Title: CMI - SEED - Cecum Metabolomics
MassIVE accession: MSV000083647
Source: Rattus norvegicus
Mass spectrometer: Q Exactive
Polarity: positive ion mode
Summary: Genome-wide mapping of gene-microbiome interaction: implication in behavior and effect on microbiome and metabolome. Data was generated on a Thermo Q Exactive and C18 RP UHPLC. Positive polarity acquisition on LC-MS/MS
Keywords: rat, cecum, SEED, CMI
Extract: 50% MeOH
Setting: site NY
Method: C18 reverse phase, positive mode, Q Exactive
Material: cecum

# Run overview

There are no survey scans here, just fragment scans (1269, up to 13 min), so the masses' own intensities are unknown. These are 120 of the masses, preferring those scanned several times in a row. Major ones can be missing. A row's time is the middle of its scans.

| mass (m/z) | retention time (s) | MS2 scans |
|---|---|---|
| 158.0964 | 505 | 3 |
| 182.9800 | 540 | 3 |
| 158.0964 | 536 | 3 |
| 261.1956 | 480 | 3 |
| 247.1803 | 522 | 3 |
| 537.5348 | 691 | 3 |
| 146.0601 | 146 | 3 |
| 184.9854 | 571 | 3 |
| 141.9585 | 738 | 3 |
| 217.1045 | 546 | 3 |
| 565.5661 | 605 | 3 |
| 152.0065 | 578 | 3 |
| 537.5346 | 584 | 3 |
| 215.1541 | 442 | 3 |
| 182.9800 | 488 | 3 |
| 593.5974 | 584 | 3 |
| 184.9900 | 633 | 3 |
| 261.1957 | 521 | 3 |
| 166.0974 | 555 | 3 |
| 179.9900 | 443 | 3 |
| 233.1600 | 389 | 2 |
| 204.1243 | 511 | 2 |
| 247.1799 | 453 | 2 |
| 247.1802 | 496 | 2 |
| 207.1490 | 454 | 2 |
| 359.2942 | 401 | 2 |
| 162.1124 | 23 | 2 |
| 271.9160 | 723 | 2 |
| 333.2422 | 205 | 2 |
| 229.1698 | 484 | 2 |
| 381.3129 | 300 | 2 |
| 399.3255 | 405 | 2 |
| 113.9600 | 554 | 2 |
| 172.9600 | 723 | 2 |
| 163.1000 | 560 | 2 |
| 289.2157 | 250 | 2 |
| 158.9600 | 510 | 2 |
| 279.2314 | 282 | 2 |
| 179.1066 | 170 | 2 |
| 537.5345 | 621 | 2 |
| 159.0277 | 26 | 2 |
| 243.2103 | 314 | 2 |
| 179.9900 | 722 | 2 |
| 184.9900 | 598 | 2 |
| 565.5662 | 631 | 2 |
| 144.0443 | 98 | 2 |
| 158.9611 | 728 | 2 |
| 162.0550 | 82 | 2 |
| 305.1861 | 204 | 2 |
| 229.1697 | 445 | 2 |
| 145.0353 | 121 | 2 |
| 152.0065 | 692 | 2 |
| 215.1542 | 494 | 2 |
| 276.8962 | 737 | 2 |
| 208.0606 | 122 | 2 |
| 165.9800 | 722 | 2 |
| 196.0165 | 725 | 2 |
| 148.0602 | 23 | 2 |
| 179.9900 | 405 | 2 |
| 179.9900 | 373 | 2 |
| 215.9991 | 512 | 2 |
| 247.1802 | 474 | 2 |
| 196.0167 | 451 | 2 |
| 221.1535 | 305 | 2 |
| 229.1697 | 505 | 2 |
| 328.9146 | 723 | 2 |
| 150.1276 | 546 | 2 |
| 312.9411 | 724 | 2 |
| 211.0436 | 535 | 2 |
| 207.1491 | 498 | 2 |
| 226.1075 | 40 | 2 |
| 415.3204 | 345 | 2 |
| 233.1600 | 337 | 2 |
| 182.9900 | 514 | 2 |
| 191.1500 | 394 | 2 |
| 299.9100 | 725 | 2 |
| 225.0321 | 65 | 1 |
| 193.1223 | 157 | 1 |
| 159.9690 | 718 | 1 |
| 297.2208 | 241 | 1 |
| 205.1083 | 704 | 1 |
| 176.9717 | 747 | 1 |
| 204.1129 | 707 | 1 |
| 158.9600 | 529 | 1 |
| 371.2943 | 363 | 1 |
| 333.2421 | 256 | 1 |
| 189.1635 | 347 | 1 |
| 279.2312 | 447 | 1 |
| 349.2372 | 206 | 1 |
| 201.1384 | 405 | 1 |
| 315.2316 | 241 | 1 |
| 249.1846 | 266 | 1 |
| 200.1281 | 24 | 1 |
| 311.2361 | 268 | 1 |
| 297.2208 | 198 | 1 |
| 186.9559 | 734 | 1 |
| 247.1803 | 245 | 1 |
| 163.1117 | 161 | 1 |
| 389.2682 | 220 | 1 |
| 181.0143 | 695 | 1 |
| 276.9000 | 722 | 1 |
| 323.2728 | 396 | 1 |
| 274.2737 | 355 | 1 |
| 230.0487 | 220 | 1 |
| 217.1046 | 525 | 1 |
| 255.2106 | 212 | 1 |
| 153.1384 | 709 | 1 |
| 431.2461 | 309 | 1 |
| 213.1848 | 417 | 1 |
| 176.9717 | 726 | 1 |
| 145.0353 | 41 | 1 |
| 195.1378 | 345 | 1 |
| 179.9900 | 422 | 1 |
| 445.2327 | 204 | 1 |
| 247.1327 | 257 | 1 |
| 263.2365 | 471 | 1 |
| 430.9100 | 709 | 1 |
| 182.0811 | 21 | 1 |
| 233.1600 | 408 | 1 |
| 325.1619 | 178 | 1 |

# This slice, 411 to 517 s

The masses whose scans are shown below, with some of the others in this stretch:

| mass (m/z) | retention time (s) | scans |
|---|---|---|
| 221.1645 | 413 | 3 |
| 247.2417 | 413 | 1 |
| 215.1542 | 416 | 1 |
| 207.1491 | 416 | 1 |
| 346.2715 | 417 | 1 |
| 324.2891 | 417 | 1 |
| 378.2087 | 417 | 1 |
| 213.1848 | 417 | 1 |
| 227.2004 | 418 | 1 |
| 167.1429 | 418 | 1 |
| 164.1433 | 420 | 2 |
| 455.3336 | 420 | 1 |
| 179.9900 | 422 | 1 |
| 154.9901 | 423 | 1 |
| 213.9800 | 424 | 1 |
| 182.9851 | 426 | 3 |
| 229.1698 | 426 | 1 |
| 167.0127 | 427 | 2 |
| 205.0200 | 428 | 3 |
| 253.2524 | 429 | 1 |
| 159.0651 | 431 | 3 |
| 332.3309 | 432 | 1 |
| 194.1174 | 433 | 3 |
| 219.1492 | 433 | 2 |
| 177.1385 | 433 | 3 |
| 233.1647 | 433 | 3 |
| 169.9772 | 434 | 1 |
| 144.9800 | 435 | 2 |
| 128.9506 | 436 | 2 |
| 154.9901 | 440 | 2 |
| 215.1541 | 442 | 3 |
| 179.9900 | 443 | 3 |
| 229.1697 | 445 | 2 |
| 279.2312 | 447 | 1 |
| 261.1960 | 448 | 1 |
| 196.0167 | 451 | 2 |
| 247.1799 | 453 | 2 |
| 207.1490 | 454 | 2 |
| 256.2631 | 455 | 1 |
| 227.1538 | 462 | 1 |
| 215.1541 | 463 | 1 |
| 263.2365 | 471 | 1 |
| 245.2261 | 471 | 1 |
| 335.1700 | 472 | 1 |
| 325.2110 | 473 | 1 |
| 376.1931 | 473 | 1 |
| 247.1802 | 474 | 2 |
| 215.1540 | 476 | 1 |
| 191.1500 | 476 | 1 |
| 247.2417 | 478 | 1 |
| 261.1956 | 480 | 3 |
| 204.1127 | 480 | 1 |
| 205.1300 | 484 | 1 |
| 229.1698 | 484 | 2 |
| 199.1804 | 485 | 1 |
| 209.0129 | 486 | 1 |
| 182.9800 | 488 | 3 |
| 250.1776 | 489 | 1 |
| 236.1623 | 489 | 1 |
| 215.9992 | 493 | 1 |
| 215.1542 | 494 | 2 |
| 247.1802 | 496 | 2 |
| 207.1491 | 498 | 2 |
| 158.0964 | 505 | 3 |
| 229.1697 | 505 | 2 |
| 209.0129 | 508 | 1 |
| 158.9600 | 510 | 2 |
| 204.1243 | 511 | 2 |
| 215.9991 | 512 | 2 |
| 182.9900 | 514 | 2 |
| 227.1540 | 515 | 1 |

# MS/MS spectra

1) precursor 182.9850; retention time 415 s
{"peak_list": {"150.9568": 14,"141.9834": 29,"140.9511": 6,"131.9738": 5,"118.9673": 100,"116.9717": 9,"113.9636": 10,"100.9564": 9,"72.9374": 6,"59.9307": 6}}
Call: Likely inorganic or metal-containing ion.

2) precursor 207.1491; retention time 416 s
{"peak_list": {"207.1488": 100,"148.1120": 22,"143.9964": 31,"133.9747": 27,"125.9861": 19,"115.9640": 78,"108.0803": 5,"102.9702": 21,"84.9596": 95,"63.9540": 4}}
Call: Low-mass fragments fit 148.1120 C10H14N+, 108.0803 C7H10N+. No confident formula. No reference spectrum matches.

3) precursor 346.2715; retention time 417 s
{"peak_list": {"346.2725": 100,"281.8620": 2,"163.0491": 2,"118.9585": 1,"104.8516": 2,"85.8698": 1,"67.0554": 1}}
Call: The ion is C20H37NNaO2+. This ion alone may not settle the call.

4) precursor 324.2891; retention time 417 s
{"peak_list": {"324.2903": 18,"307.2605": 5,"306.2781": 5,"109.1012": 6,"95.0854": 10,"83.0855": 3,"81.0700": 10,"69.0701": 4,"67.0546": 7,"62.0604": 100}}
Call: [M+H]+ of NAE 18:2, C20H37NO2.
Fragment ions:
  62.0604 C2H8NO+
  67.0546 C5H7+
  81.0700 C6H9+
  95.0854 C7H11+
  109.1012 C8H13+
  306.2781 C20H36NO+
  324.2903 precursor

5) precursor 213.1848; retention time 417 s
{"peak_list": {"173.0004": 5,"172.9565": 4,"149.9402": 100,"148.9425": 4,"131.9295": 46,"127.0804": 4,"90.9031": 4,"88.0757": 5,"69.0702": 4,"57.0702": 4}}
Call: Likely inorganic or metal-containing ion.

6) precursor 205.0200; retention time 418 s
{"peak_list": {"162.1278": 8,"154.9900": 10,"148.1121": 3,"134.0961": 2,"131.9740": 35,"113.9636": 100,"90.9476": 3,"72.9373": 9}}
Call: Likely inorganic or metal-containing ion.

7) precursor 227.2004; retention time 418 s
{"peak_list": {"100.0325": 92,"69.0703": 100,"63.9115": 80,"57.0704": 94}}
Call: Likely formula C14H26O2 ([M+H]+, ion C14H27O2+).
Fragment ions:
  57.0704 C4H9+
  69.0703 C5H9+
Possible structures for C14H26O2 [M+H]+ (probability):
  Citronellyl isobutyrate, CC(C)=CCCC(C)CCOC(=O)C(C)C 35%
  Rhodinyl isobutyrate, C=C(C)CCCC(C)CCOC(=O)C(C)C 4%
  something else 61%

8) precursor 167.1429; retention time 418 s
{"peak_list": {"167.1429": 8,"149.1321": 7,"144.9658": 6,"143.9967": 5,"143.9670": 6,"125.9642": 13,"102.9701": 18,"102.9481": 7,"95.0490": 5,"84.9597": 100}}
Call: Ion formula probably C11H19O+. Much of the strong signal is not assigned to this ion.

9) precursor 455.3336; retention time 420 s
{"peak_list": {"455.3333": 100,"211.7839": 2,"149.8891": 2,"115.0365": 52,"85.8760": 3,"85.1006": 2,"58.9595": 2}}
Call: Ion formula probably C24H48NaO6+.
Fragment ions:
  85.1006 C6H13+
  115.0365 C3H8NaO3+
  455.3333 precursor

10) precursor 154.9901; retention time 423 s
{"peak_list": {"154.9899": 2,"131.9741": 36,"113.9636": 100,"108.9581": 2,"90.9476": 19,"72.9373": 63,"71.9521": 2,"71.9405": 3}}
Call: Likely inorganic or metal-containing ion.

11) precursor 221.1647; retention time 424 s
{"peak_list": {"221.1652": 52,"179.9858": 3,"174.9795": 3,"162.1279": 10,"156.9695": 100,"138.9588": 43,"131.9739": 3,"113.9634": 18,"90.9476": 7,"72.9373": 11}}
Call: Likely inorganic or metal-containing ion.

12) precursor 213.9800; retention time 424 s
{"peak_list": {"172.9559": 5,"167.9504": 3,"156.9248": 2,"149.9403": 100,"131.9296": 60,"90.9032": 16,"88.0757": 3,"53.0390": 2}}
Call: Likely inorganic or metal-containing ion.

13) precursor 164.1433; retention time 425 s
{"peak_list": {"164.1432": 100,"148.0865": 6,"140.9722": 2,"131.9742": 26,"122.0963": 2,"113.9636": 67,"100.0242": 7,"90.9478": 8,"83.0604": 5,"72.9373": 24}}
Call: Likely inorganic or metal-containing ion.

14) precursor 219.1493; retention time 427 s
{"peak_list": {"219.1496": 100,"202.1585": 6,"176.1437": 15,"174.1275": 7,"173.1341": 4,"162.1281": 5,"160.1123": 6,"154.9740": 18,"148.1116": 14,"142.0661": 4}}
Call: Likely formula C13H18N2O ([M+H]+, ion C13H19N2O+). This scan alone may not settle the call.
Fragment ions:
  148.1116 C10H14N+
  160.1123 C11H14N+
  162.1281 C11H16N+
  174.1275 C12H16N+
  176.1437 C12H18N+
  219.1496 precursor

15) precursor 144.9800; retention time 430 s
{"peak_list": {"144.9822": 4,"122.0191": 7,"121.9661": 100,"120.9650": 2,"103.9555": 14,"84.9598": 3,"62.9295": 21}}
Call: Likely inorganic or metal-containing ion.

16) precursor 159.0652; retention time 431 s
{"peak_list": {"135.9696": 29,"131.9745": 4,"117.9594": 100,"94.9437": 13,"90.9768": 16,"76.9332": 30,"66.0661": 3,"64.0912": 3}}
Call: Likely inorganic or metal-containing ion.

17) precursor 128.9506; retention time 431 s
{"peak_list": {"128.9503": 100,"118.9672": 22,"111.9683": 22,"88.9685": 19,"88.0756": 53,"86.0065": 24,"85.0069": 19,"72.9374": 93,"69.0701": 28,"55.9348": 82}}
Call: Reads as iron adduct ion (FeC2H3NO2+). This scan alone may not settle the call.

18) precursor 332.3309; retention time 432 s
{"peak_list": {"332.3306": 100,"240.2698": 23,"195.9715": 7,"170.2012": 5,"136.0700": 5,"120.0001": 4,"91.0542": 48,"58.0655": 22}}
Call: The ion is C23H42N+. Class: Benzene and substituted derivatives. This scan alone may not settle the call.
Fragment ions:
  58.0655 C3H8N+
  91.0542 C7H7+
  332.3306 precursor

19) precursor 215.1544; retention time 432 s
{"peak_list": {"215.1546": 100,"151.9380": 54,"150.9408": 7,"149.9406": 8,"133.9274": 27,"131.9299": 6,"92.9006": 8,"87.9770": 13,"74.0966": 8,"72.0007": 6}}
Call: Likely inorganic or metal-containing ion.

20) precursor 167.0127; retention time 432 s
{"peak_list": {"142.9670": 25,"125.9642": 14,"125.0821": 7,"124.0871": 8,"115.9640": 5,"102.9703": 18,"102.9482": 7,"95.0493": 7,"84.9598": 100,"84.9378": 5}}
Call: Likely inorganic or metal-containing ion.

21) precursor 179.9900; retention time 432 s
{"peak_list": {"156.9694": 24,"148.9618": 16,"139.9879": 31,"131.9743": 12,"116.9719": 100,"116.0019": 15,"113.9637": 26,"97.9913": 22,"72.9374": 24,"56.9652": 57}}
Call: Likely inorganic or metal-containing ion.

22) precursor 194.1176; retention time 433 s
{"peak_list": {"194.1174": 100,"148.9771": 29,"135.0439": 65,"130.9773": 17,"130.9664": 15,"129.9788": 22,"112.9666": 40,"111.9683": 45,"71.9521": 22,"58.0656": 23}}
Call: Likely formula C11H16NO2 ([M]+, ion C11H16NO2+). Much of the strong signal is not assigned to this ion.

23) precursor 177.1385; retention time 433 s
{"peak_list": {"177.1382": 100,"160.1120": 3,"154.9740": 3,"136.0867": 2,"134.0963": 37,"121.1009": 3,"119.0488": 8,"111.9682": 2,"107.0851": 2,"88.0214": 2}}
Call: Likely formula C11H16N2 ([M+H]+, ion C11H17N2+).
Fragment ions:
  107.0851 C8H11+
  121.1009 C9H13+
  134.0963 C9H12N+
  160.1120 C11H14N+
  177.1382 precursor
Possible structures for C11H16N2 [M+H]+ (probability):
  1-(3-Methylphenyl)piperazine, Cc1cccc(N2CCNCC2)c1 20%
  1-(4-methylphenyl)piperazine, Cc1ccc(N2CCNCC2)cc1 5%
  Ortho-Methylphenylpiperazine, Cc1ccccc1N1CCNCC1 3%
  1-methyl-3-phenylpiperazine, CN1CCNC(c2ccccc2)C1 3%
  something else 69%

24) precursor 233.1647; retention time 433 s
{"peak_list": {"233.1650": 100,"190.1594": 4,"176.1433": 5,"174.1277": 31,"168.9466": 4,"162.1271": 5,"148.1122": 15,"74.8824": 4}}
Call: Likely formula C14H20N2O ([M+H]+, ion C14H21N2O+).
Fragment ions:
  148.1122 C10H14N+
  162.1271 C11H16N+
  174.1277 C12H16N+
  176.1433 C12H18N+
  190.1594 C13H20N+
  233.1650 precursor

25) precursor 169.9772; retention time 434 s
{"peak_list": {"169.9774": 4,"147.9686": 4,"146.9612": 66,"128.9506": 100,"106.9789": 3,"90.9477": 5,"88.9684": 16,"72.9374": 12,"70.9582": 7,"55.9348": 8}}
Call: Likely inorganic or metal-containing ion.

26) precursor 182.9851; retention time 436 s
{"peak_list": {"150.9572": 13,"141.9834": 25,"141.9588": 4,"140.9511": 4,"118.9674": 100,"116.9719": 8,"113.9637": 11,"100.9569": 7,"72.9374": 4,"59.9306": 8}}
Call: Likely inorganic or metal-containing ion.

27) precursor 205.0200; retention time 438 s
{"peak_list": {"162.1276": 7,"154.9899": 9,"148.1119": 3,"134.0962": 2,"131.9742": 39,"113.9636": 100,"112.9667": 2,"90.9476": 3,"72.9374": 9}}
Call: Likely inorganic or metal-containing ion.

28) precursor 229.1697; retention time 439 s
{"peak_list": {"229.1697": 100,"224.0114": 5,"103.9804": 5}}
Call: Ion formula probably C15H21N2+. This ion alone may not settle the call.

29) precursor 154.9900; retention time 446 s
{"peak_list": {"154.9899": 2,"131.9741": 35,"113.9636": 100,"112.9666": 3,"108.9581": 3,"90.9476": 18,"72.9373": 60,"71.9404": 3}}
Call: Likely inorganic or metal-containing ion.

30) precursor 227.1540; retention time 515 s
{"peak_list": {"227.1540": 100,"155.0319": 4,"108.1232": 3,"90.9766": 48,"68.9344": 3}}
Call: Ion formula probably C15H19N2+.

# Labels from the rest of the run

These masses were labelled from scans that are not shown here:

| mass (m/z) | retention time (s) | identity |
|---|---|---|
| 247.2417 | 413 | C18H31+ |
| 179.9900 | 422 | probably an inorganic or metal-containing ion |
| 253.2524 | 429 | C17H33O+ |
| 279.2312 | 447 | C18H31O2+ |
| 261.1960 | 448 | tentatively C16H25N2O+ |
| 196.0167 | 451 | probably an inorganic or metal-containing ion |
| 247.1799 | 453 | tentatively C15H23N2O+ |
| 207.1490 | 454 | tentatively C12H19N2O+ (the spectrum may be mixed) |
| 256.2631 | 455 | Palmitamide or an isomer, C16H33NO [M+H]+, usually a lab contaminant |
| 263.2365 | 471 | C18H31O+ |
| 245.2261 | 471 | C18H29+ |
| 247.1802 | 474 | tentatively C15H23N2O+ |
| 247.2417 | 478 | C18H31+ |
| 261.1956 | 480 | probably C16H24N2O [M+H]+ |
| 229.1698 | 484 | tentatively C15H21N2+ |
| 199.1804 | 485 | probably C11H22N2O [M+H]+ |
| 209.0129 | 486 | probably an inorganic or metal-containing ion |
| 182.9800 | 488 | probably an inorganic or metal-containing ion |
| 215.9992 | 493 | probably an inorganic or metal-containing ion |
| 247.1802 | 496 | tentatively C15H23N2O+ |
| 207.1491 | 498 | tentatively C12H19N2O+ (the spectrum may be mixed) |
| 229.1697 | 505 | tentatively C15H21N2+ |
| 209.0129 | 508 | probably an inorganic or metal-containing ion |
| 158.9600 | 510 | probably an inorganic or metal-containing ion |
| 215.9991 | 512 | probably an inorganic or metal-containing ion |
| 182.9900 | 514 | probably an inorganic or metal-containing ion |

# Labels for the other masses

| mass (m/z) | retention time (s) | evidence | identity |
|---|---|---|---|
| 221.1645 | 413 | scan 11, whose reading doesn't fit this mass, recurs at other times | unlabelled (perhaps background, or a peak's tail) |
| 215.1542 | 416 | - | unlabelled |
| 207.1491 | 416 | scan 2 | unlabelled |
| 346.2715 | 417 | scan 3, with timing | probably [M+Na]+ of the molecule that gives 324.2891 (NAE 18:2) |
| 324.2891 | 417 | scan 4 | NAE 18:2, C20H37NO2 [M+H]+ |
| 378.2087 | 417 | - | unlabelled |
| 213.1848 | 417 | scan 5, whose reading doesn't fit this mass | unlabelled |
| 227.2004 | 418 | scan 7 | probably C14H26O2 [M+H]+ |
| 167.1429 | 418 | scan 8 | tentatively C11H19O+ (the spectrum may be mixed) |
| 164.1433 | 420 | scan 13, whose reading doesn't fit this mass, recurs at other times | unlabelled (perhaps background, or a peak's tail) |
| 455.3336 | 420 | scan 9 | tentatively C24H48NaO6+ |
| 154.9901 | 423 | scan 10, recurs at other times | probably an inorganic or metal-containing ion (perhaps background, or a peak's tail) |
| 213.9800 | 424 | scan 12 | probably an inorganic or metal-containing ion |
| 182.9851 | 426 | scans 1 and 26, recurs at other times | probably an inorganic or metal-containing ion (perhaps background, or a peak's tail) |
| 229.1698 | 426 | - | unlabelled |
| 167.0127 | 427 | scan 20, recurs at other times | probably an inorganic or metal-containing ion (perhaps background, or a peak's tail) |
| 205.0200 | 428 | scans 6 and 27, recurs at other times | probably an inorganic or metal-containing ion (perhaps background, or a peak's tail) |
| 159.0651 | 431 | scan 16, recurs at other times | probably an inorganic or metal-containing ion (perhaps background, or a peak's tail) |
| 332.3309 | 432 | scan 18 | probably C23H42N+ |
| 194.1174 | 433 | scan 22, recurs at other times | probably C11H16NO2 [M]+ (the spectrum may be mixed) (perhaps background, or a peak's tail) |
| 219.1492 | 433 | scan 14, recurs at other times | probably C13H18N2O [M+H]+ (perhaps background, or a peak's tail) |
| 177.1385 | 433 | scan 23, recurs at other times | probably C11H16N2 [M+H]+ (perhaps background, or a peak's tail) |
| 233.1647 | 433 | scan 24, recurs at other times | probably C14H20N2O [M+H]+ (perhaps background, or a peak's tail) |
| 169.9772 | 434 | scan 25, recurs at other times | probably an inorganic or metal-containing ion (perhaps background, or a peak's tail) |
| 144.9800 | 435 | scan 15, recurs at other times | probably an inorganic or metal-containing ion (perhaps background, or a peak's tail) |
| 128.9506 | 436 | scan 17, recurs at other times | probably an iron adduct ion (perhaps background, or a peak's tail) |
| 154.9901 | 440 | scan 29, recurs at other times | probably an inorganic or metal-containing ion (perhaps background, or a peak's tail) |
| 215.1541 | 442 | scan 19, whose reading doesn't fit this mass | unlabelled |
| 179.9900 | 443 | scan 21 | probably an inorganic or metal-containing ion |
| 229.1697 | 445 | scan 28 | tentatively C15H21N2+ |
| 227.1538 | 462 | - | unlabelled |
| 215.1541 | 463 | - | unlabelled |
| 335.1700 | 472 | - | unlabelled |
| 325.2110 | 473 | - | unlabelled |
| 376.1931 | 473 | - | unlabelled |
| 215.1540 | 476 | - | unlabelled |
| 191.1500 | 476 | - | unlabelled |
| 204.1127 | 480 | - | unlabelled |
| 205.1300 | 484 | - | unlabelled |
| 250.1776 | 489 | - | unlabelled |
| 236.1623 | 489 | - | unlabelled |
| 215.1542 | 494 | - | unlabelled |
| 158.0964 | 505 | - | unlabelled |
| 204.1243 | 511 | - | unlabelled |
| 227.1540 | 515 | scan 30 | tentatively C15H19N2+ |

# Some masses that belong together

- At 417 s, 2 masses probably come from one molecule, NAE 18:2 (C20H37NO2): 324.2891 [M+H]+ and 346.2715 [M+Na]+.